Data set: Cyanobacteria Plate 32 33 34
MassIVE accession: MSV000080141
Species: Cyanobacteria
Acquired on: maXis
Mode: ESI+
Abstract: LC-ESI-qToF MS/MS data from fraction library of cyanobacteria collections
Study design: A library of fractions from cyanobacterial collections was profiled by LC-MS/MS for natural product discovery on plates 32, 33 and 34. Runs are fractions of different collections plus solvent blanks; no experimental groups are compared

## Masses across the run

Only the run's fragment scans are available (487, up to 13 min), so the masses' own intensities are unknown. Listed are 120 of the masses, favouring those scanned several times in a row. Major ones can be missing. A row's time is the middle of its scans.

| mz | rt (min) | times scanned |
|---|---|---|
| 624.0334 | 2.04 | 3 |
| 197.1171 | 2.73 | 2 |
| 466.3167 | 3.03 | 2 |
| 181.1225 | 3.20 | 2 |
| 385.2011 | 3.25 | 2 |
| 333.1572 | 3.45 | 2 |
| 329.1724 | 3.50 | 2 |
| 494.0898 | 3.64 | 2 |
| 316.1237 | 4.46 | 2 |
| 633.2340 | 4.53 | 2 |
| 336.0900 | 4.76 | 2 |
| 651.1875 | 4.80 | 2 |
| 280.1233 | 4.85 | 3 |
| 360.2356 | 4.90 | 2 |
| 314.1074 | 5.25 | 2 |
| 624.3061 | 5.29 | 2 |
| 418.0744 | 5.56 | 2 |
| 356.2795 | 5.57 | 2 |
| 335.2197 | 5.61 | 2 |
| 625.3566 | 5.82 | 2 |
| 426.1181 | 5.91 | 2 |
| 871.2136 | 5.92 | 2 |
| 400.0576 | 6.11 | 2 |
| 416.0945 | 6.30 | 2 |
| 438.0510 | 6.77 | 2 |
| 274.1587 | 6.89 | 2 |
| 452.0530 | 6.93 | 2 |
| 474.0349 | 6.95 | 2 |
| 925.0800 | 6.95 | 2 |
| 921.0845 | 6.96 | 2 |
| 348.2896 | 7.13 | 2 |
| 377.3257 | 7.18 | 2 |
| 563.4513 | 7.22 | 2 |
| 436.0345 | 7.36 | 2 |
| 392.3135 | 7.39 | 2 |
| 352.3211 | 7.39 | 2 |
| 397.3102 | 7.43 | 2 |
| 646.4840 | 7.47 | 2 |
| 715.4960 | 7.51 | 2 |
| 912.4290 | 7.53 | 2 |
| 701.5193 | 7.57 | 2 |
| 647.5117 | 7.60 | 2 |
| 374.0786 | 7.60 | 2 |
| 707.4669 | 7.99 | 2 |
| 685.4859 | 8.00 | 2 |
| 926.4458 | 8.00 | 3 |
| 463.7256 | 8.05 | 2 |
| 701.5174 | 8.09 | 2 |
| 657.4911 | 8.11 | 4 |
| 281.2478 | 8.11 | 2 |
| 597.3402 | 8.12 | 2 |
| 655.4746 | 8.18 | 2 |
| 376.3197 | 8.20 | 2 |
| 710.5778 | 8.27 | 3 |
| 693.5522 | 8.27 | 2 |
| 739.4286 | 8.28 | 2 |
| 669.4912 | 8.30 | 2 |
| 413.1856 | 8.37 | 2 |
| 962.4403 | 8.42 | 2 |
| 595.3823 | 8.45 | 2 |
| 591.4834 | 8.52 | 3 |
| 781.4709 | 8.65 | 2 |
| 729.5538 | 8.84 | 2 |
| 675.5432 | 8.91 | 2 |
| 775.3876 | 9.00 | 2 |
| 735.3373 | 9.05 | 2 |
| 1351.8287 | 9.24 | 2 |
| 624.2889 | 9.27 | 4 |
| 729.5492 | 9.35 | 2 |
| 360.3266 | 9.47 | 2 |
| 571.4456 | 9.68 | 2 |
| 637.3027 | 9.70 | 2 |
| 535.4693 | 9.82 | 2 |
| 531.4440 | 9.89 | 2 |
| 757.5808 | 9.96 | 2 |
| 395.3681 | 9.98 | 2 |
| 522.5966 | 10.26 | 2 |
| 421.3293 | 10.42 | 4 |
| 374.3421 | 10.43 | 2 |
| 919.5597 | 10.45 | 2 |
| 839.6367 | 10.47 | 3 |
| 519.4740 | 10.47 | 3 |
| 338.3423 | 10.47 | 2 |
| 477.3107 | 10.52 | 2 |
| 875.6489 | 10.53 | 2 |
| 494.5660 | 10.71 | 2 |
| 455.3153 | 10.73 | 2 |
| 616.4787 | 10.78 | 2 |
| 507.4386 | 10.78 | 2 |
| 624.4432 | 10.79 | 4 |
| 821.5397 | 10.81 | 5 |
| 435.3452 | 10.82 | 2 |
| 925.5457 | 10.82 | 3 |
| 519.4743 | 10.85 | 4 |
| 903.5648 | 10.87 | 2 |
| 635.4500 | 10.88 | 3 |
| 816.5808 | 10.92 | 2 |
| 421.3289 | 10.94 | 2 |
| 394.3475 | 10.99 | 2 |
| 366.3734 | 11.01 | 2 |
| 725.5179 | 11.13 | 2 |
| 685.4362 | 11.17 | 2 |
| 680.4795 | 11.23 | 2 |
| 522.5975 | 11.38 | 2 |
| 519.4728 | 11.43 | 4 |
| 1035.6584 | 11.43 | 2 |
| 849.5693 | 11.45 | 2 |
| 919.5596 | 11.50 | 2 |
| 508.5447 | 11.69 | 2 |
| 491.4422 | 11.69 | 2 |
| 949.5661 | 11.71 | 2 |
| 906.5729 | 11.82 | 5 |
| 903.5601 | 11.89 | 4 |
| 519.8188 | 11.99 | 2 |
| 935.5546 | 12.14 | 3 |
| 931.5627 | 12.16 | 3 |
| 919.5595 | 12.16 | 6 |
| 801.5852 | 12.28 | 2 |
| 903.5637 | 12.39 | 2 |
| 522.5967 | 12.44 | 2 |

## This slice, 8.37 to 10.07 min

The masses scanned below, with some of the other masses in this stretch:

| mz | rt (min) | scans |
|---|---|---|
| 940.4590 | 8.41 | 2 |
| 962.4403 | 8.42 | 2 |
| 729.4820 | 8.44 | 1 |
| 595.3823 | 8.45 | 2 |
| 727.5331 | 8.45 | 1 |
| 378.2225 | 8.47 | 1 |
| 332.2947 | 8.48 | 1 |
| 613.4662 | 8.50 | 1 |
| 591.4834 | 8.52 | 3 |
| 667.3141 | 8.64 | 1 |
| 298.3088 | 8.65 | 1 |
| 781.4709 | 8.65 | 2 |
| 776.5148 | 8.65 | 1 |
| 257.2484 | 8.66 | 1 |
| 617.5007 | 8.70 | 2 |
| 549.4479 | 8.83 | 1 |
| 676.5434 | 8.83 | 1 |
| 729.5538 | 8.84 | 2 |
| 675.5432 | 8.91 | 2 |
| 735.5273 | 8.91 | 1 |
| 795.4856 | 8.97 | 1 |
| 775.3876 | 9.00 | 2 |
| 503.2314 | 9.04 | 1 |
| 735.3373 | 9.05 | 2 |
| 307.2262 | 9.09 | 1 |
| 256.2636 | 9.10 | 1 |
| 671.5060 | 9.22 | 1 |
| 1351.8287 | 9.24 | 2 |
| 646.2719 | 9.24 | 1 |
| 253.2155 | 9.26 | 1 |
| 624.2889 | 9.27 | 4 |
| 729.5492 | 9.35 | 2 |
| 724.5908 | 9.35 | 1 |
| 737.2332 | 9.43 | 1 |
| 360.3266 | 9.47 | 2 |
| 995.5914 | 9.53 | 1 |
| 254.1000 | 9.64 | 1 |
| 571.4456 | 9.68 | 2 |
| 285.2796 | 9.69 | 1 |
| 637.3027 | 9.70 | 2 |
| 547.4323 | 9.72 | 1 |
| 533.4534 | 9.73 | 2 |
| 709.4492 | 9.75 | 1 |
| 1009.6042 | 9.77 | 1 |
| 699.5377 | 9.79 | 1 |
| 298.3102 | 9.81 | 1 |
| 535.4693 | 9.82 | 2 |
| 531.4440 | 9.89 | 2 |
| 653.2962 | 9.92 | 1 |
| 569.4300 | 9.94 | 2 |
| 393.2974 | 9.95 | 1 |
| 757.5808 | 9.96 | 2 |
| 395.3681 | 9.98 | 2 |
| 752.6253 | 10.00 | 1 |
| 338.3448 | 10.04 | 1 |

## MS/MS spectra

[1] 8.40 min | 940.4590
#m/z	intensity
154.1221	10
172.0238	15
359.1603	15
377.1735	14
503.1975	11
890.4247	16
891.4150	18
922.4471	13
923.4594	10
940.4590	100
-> Tentative composition C45H74N5O10S3+. Confidence 0.85.
Peaks:
  154.1221: C9H16NO+
  890.4247: C44H68N5O8S3+
  922.4471: C45H72N5O9S3+
  923.4594: C45H73N5O9S3+•
  940.4590: precursor

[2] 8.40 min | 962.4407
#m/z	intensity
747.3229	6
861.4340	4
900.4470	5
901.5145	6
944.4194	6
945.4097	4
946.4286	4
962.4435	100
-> Tentative composition C45H73N5NaO10S3+. This ion alone may not settle the call. Confidence 0.81.
Peaks:
  900.4470: C45H71N3NaO10S2+
  945.4097: C45H70N4NaO10S3+
  962.4435: precursor

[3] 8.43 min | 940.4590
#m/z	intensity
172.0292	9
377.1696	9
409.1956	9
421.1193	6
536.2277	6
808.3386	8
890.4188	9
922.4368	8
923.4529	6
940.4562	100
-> [M+H]+ of C45H73N5O10S3, probably Hoiamide B, CCCC(C)C(O)C(C)C1OC(=O)C(C(C)O)NC(=O)C(C(C)CC)OC(=O)C(C)C(O)C(C(C)CC)NC(=O)C2(C)CSC(=N2)C2(C)CSC(=N2)c2csc(n2)CC(OC)C1C. Confidence 0.87.
Peaks:
  808.3386: C38H58N5O8S3+
  890.4188: C44H68N5O8S3+
  923.4529: C45H73N5O9S3+•
  940.4562: precursor
Candidates for C45H73N5O10S3 [M+H]+, with the chance of each:
  Hoiamide B, CCCC(C)C(O)C(C)C1OC(=O)C(C(C)O)NC(=O)C(C(C)CC)OC(=O)C(C)C(O)C(C(C)CC)NC(=O)C2(C)CSC(=N2)C2(C)CSC(=N2)c2csc(n2)CC(OC)C1C, p=0.87
  none of these, p=0.13

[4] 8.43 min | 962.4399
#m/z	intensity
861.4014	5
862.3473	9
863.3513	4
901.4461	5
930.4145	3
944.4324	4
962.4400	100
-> Elutes with scan 3, and the two masses fit one molecule, C45H73N5O10S3, as [M+H]+ there and [M+Na]+ here. [M+Na]+ of C45H73N5O10S3, probably Hoiamide B, CCCC(C)C(O)C(C)C1OC(=O)C(C(C)O)NC(=O)C(C(C)CC)OC(=O)C(C)C(O)C(C(C)CC)NC(=O)C2(C)CSC(=N2)C2(C)CSC(=N2)c2csc(n2)CC(OC)C1C. This ion alone may not settle the call. Confidence 0.81.
Peaks:
  862.3473: C39H61N5NaO9S3+
  930.4145: C44H69N5NaO9S3+
  944.4324: C45H71N5NaO9S3+
  962.4400: precursor

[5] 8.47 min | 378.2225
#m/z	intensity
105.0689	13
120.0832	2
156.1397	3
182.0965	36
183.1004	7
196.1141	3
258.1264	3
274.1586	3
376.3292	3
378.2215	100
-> [M+H]+ of C28H27N; best candidate, uncertain: 4-(1-phenylethyl)-N-[4-(1-phenylethyl)phenyl]aniline, CC(c1ccccc1)c1ccc(Nc2ccc(C(C)c3ccccc3)cc2)cc1. This scan alone may not settle the call. Confidence 0.62.
Peaks:
  105.0689: C8H9+
  182.0965: C13H12N+
  258.1264: C19H16N+
  274.1586: C20H20N+
  378.2215: precursor
Candidates for C28H27N [M+H]+, with the chance of each:
  4-(1-phenylethyl)-N-[4-(1-phenylethyl)phenyl]aniline, CC(c1ccccc1)c1ccc(Nc2ccc(C(C)c3ccccc3)cc2)cc1, p=0.62
  none of these, p=0.38

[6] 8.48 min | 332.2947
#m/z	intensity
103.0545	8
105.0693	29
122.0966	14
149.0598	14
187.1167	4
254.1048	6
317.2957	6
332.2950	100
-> Likely formula C22H37NO ([M+H]+, ion C22H38NO+). Confidence 0.93. Class: Fatty Acyls.
Peaks:
  103.0545: C8H7+
  105.0693: C8H9+
  122.0966: C8H12N+
  332.2950: precursor

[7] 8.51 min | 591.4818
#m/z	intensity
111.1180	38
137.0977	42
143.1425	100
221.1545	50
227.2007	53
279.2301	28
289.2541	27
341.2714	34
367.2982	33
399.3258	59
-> Formula: undetermined. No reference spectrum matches.

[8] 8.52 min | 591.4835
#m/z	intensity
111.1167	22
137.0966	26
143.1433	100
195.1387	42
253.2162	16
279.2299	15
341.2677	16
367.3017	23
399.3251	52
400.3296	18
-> Low-mass fragments fit 137.0966 C9H13O+, 111.1167 C8H15+. Formula: undetermined. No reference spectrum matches.

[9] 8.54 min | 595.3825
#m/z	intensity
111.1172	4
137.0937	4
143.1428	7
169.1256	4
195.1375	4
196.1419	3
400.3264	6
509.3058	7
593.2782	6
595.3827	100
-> Low-mass fragments fit 111.1172 C8H15+. Formula: undetermined. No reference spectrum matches.

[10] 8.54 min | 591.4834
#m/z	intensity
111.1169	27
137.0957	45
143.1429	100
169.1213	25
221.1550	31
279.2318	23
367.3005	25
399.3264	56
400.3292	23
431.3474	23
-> Low-mass fragments fit 111.1169 C8H15+. Formula: undetermined. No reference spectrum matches.

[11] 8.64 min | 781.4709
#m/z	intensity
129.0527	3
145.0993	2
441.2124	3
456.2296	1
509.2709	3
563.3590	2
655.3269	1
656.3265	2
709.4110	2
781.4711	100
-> Tentative composition C40H70NaO13+. This ion alone may not settle the call. Confidence 0.66.
Peaks:
  129.0527: C4H10NaO3+
  441.2124: C22H33O9+
  655.3269: C31H52NaO13+
  781.4711: precursor

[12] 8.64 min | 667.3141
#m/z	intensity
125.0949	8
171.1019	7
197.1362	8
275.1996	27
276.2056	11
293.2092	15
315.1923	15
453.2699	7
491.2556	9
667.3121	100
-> Formula: undetermined. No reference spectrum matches.

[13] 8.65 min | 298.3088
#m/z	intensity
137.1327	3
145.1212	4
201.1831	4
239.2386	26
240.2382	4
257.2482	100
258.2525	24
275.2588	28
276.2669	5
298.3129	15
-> Tentative composition C19H40NO+. Much of the strong signal is not assigned to this ion.

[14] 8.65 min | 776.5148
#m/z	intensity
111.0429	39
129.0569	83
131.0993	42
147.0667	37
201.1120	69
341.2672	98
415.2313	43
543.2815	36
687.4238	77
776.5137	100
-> Tentative composition C40H74NO13+. This scan alone may not settle the call. Confidence 0.81.
Peaks:
  111.0429: C6H7O2+
  201.1120: C10H17O4+
  341.2672: C20H37O4+
  415.2313: C21H35O8+
  776.5137: precursor

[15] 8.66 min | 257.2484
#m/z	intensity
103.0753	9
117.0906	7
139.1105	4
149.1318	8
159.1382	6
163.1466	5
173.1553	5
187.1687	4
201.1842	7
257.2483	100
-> Composition C16H33O2+; not identified further. This scan alone may not settle the call.

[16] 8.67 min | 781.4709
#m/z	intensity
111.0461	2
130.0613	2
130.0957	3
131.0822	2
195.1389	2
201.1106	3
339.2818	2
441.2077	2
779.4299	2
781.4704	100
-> Likely formula C40H70O13 ([M+Na]+, ion C40H70NaO13+). This ion alone may not settle the call. Confidence 0.74.
Peaks:
  195.1389: C12H19O2+
  441.2077: C20H34NaO9+
  781.4704: precursor

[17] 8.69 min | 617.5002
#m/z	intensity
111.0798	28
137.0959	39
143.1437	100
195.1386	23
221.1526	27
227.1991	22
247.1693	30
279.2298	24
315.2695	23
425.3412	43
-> Low-mass fragments fit 143.1437 C9H19O+. Formula: undetermined. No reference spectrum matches.

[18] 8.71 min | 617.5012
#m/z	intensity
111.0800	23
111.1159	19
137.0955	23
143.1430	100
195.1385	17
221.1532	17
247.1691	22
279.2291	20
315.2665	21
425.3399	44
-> Low-mass fragments fit 111.1159 C8H15+. Formula: undetermined. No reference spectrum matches.

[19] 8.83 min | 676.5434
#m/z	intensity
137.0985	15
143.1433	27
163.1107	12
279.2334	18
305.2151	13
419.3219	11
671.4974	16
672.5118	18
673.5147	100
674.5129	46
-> Low-mass fragments fit 143.1433 C9H19O+. Formula: undetermined. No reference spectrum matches.

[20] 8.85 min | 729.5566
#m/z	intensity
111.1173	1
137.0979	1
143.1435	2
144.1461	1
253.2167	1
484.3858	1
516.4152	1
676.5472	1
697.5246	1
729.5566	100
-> Low-mass fragments fit 143.1435 C9H19O+, 111.1173 C8H15+. Formula: undetermined. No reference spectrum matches.

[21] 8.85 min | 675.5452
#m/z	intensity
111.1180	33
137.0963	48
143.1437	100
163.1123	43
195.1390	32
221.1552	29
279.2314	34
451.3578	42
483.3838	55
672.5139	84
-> Low-mass fragments fit 163.1123 C11H15O+, 143.1437 C9H19O+. Formula: undetermined. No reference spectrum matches.

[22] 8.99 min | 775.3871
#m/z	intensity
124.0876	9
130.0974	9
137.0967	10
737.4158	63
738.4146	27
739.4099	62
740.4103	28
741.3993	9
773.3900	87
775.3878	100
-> Mass differences fit H2S to 741.3993, HCl to 739.4099. Low-mass fragments fit 137.0967 C9H13O+. Formula: undetermined. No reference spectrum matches.

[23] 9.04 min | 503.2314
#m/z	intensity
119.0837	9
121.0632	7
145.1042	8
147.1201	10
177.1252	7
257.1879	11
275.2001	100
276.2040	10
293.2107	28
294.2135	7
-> Formula: undetermined. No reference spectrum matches.

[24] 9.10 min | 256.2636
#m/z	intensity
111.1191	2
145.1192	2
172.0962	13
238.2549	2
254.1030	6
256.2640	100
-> Tentative composition C16H34NO+.

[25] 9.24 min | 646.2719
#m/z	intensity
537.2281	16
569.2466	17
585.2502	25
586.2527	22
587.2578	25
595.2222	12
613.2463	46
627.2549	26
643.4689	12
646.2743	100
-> Mass differences fit C2H4O2 to 586.2527. Formula: undetermined. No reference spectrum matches.

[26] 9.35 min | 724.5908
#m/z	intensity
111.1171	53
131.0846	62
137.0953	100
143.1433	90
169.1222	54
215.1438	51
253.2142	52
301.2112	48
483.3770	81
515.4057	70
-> Low-mass fragments fit 143.1433 C9H19O+, 111.1171 C8H15+. Formula: undetermined. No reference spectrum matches.

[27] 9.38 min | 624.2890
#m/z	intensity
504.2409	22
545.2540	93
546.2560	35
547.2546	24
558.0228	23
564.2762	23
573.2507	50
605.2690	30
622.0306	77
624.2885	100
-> Formula: undetermined. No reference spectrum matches.

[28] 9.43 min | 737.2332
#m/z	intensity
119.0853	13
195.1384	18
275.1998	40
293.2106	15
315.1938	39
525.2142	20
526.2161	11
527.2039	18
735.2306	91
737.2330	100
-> Low-mass fragments fit 119.0853 C9H11+. Formula: undetermined. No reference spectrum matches.

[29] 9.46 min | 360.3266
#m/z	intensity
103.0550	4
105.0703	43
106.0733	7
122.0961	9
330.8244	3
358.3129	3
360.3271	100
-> Likely C16 0 N-Acyl 2-phenylethylamine, CCCCCCCCCCCCCCCC(=O)NCCc1ccccc1 or a close isomer (C24H41NO, [M+H]+). Confidence 0.79.
Peaks:
  103.0550: C8H7+
  105.0703: C8H9+
  122.0961: C8H12N+
  360.3271: precursor

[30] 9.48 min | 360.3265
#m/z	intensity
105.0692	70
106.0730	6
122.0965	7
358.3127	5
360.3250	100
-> Likely C16 0 N-Acyl 2-phenylethylamine, CCCCCCCCCCCCCCCC(=O)NCCc1ccccc1 or a close isomer (C24H41NO, [M+H]+). Confidence 0.80.
Peaks:
  105.0692: C8H9+
  122.0965: C8H12N+
  360.3250: precursor

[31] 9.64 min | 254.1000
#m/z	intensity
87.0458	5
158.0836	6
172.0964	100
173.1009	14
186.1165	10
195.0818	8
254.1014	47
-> Likely formula C10H17NO5 ([M+Na]+, ion C10H17NNaO5+). This scan alone may not settle the call. Confidence 0.72.
Peaks:
  172.0964: C8H14NO3+
  254.1014: precursor
Candidates for C10H17NO5 [M+Na]+, with the chance of each:
  2-[acetyl(2-acetyloxyethyl)amino]ethyl acetate, CC(=O)OCCN(CCOC(C)=O)C(C)=O, p=0.28
  CC(=O)OC1CN2CCC(O)C2C(O)C1O, p=0.05
  (2-acetamido-3-acetyloxy-2-methylpropyl) acetate, CC(=O)NC(C)(COC(C)=O)COC(C)=O, p=0.04
  CC(=O)OC1CCN2CC(O)C(O)C(O)C12, p=0.03
  none of these, p=0.60

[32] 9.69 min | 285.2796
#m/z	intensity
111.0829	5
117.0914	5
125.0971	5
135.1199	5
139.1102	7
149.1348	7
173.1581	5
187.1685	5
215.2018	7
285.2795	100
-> Likely formula C18H36O2 ([M+H]+, ion C18H37O2+).

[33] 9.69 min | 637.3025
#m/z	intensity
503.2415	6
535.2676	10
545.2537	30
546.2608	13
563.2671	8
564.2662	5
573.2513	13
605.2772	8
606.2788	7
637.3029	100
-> Likely formula C37H40N4O6 ([M+H]+, ion C37H41N4O6+). Confidence 0.94.
Peaks:
  545.2537: C34H33N4O3+
  563.2671: C34H35N4O4+
  573.2513: C35H33N4O4+
  605.2772: C36H37N4O5+
  637.3029: precursor
Candidates for C37H40N4O6 [M+H]+, with the chance of each:
  C=Cc1c(C)c2cc3[nH]c(cc4nc(c(CC(=O)OC)c5nc(cc1[nH]2)C(C)=C5C(=O)OC)C(CCC(=O)OC)C4C)c(C)c3C=C, p=0.33
  C=Cc1cc2cc3[nH]c(cc4nc(cc5nc(cc1[nH]2)C(C)=C5CCC(=O)OC)C(CCC(=O)OC)=C4C)c(C)c3CCC(=O)OC, p=0.03
  none of these, p=0.64

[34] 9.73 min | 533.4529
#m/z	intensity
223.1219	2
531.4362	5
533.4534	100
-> Tentative composition C32H62NaO4+. This ion alone may not settle the call.

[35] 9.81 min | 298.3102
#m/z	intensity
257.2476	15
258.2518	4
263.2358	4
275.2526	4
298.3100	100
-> Composition C19H40NO+; not identified further.

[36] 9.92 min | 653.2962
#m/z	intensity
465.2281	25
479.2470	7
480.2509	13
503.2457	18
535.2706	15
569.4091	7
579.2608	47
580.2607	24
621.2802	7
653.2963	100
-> Likely formula C37H40N4O7 ([M+H]+, ion C37H41N4O7+). Confidence 0.74.
Peaks:
  579.2608: C34H35N4O5+
  653.2963: precursor
Candidates for C37H40N4O7 [M+H]+, with the chance of each:
  C=Cc1c2[nH]c(c1C)C=C1N=C(C(=C(O)C(=O)OC)C3=NC(=CC4=NC(=C2)C(C)=C4CC)C(C)=C3C(=O)OC)C(CCC(=O)OC)C1C, p=0.12
  none of these, p=0.88

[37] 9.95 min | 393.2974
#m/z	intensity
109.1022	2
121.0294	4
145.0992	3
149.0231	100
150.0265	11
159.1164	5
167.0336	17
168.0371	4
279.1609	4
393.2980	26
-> Likely formula C22H42O4 ([M+Na]+, ion C22H42NaO4+).

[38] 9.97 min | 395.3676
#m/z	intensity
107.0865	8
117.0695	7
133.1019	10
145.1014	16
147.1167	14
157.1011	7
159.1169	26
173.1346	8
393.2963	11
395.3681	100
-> Tentative composition C29H47+. Confidence 0.88.
Peaks:
  107.0865: C8H11+
  117.0695: C9H9+
  133.1019: C10H13+
  145.1014: C11H13+
  147.1167: C11H15+
  157.1011: C12H13+
  159.1169: C12H15+
  395.3681: precursor
Candidates, with the chance of each:
  Ikshusterol, CCC(CCC(C)C1CCC2C3C(O)C=C4CC(O)CCC4(C)C3CCC12C)C(C)C as [M+H-2H2O]+, p=0.19
  Stigmast-4-ene-3,6-diol, CCC(CCC(C)C1CCC2C3CC(O)C4=CC(O)CCC4(C)C3CCC12C)C(C)C as [M+H-2H2O]+, p=0.04
  CCC(CCC(C)C1CCC2C3C=CC4=CC=CCC4(C)C3CCC12C)C(C)C as [M+H]+, p=0.04
  none of these, p=0.73

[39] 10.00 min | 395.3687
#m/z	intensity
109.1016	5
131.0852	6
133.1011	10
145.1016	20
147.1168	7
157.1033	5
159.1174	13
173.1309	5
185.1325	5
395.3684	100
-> Tentative composition C29H47+. Confidence 0.88. Class: Steroids and steroid derivatives.
Peaks:
  109.1016: C8H13+
  131.0852: C10H11+
  133.1011: C10H13+
  145.1016: C11H13+
  147.1168: C11H15+
  159.1174: C12H15+
  185.1325: C14H17+
  395.3684: precursor
Candidates, with the chance of each:
  Ikshusterol, CCC(CCC(C)C1CCC2C3C(O)C=C4CC(O)CCC4(C)C3CCC12C)C(C)C as [M+H-2H2O]+, p=0.19
  Stigmast-4-ene-3,6-diol, CCC(CCC(C)C1CCC2C3CC(O)C4=CC(O)CCC4(C)C3CCC12C)C(C)C as [M+H-2H2O]+, p=0.04
  CCC(CCC(C)C1CCC2C3C=CC4=CC=CCC4(C)C3CCC12C)C(C)C as [M+H]+, p=0.04
  none of these, p=0.73

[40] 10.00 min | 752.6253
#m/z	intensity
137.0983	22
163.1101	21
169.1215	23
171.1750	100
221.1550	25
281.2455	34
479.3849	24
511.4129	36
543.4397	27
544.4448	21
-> Low-mass fragments fit 171.1750 C11H23O+. Formula: undetermined. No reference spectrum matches.

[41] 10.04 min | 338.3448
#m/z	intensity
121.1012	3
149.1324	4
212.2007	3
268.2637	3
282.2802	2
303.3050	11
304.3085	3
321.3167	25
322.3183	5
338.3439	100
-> Mass differences fit NH3 to 321.3167, C4H8 to 282.2802. Low-mass fragments fit 121.1012 C9H13+. Formula: undetermined. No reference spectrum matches.

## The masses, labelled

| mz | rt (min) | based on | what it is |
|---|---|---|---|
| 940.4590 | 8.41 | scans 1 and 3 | likely Hoiamide B, C45H73N5O10S3 [M+H]+ |
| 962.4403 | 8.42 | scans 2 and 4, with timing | probably [M+Na]+ of the molecule that gives 940.4590 (likely Hoiamide B) |
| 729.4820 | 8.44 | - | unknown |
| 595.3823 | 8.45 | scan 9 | unknown |
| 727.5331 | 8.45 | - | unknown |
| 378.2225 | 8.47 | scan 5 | tentatively 4-(1-phenylethyl)-N-[4-(1-phenylethyl)phenyl]aniline, C28H27N [M+H]+, usually a lab contaminant |
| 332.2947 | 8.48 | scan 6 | probably C22H37NO [M+H]+ |
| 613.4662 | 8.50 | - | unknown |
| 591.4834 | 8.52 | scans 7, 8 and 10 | unknown |
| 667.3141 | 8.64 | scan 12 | unknown |
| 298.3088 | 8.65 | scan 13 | tentatively C19H40NO+ (the spectrum may be mixed) |
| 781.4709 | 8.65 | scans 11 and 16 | probably C40H70O13 [M+Na]+ |
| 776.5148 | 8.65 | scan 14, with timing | probably [M+NH4]+ of the molecule that gives 781.4709 (C40H70O13) |
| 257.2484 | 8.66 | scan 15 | probably C16H33O2+ |
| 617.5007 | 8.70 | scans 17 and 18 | unknown |
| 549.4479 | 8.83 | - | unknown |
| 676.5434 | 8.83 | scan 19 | unknown |
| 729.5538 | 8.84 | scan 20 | unknown |
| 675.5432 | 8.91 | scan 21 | unknown |
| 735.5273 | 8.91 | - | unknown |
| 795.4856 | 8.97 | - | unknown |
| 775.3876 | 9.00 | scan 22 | unknown |
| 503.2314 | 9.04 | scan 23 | unknown |
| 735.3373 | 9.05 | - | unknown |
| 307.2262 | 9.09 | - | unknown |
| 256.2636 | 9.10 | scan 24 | tentatively C16H34NO+ |
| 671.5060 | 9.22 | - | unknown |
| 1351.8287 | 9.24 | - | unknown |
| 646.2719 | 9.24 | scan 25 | unknown |
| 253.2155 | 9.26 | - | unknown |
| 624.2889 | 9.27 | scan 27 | unknown |
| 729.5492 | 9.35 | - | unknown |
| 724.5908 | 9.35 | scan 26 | unknown |
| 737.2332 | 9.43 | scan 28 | unknown |
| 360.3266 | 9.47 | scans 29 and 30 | likely C16 0 N-Acyl 2-phenylethylamine or an isomer, C24H41NO [M+H]+ |
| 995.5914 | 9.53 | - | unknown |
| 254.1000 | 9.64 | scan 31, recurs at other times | probably C10H17NO5 [M+Na]+ (perhaps background, or a peak's tail) |
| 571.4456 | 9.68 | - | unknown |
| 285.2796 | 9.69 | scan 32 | probably C18H36O2 [M+H]+ |
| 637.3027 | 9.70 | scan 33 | probably C37H40N4O6 [M+H]+ |
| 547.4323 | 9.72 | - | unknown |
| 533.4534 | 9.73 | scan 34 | tentatively C32H62NaO4+ |
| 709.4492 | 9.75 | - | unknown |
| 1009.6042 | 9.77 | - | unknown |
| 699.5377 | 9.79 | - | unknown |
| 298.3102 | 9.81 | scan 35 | probably C19H40NO+ |
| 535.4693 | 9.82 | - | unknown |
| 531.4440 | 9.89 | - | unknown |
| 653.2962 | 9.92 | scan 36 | probably C37H40N4O7 [M+H]+ |
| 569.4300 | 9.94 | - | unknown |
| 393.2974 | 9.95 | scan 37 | probably C22H42O4 [M+Na]+ |
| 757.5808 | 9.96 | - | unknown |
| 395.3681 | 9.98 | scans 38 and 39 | tentatively C29H47+ |
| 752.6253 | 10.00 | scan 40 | unknown |
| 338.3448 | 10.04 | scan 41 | unknown |

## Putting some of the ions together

- At 8.41 min, 2 masses probably come from one molecule, likely Hoiamide B (C45H73N5O10S3): 940.4590 [M+H]+ and 962.4403 [M+Na]+.
- At 8.65 min, 2 masses probably come from one molecule, C40H70O13: 781.4709 [M+Na]+ and 776.5148 [M+NH4]+.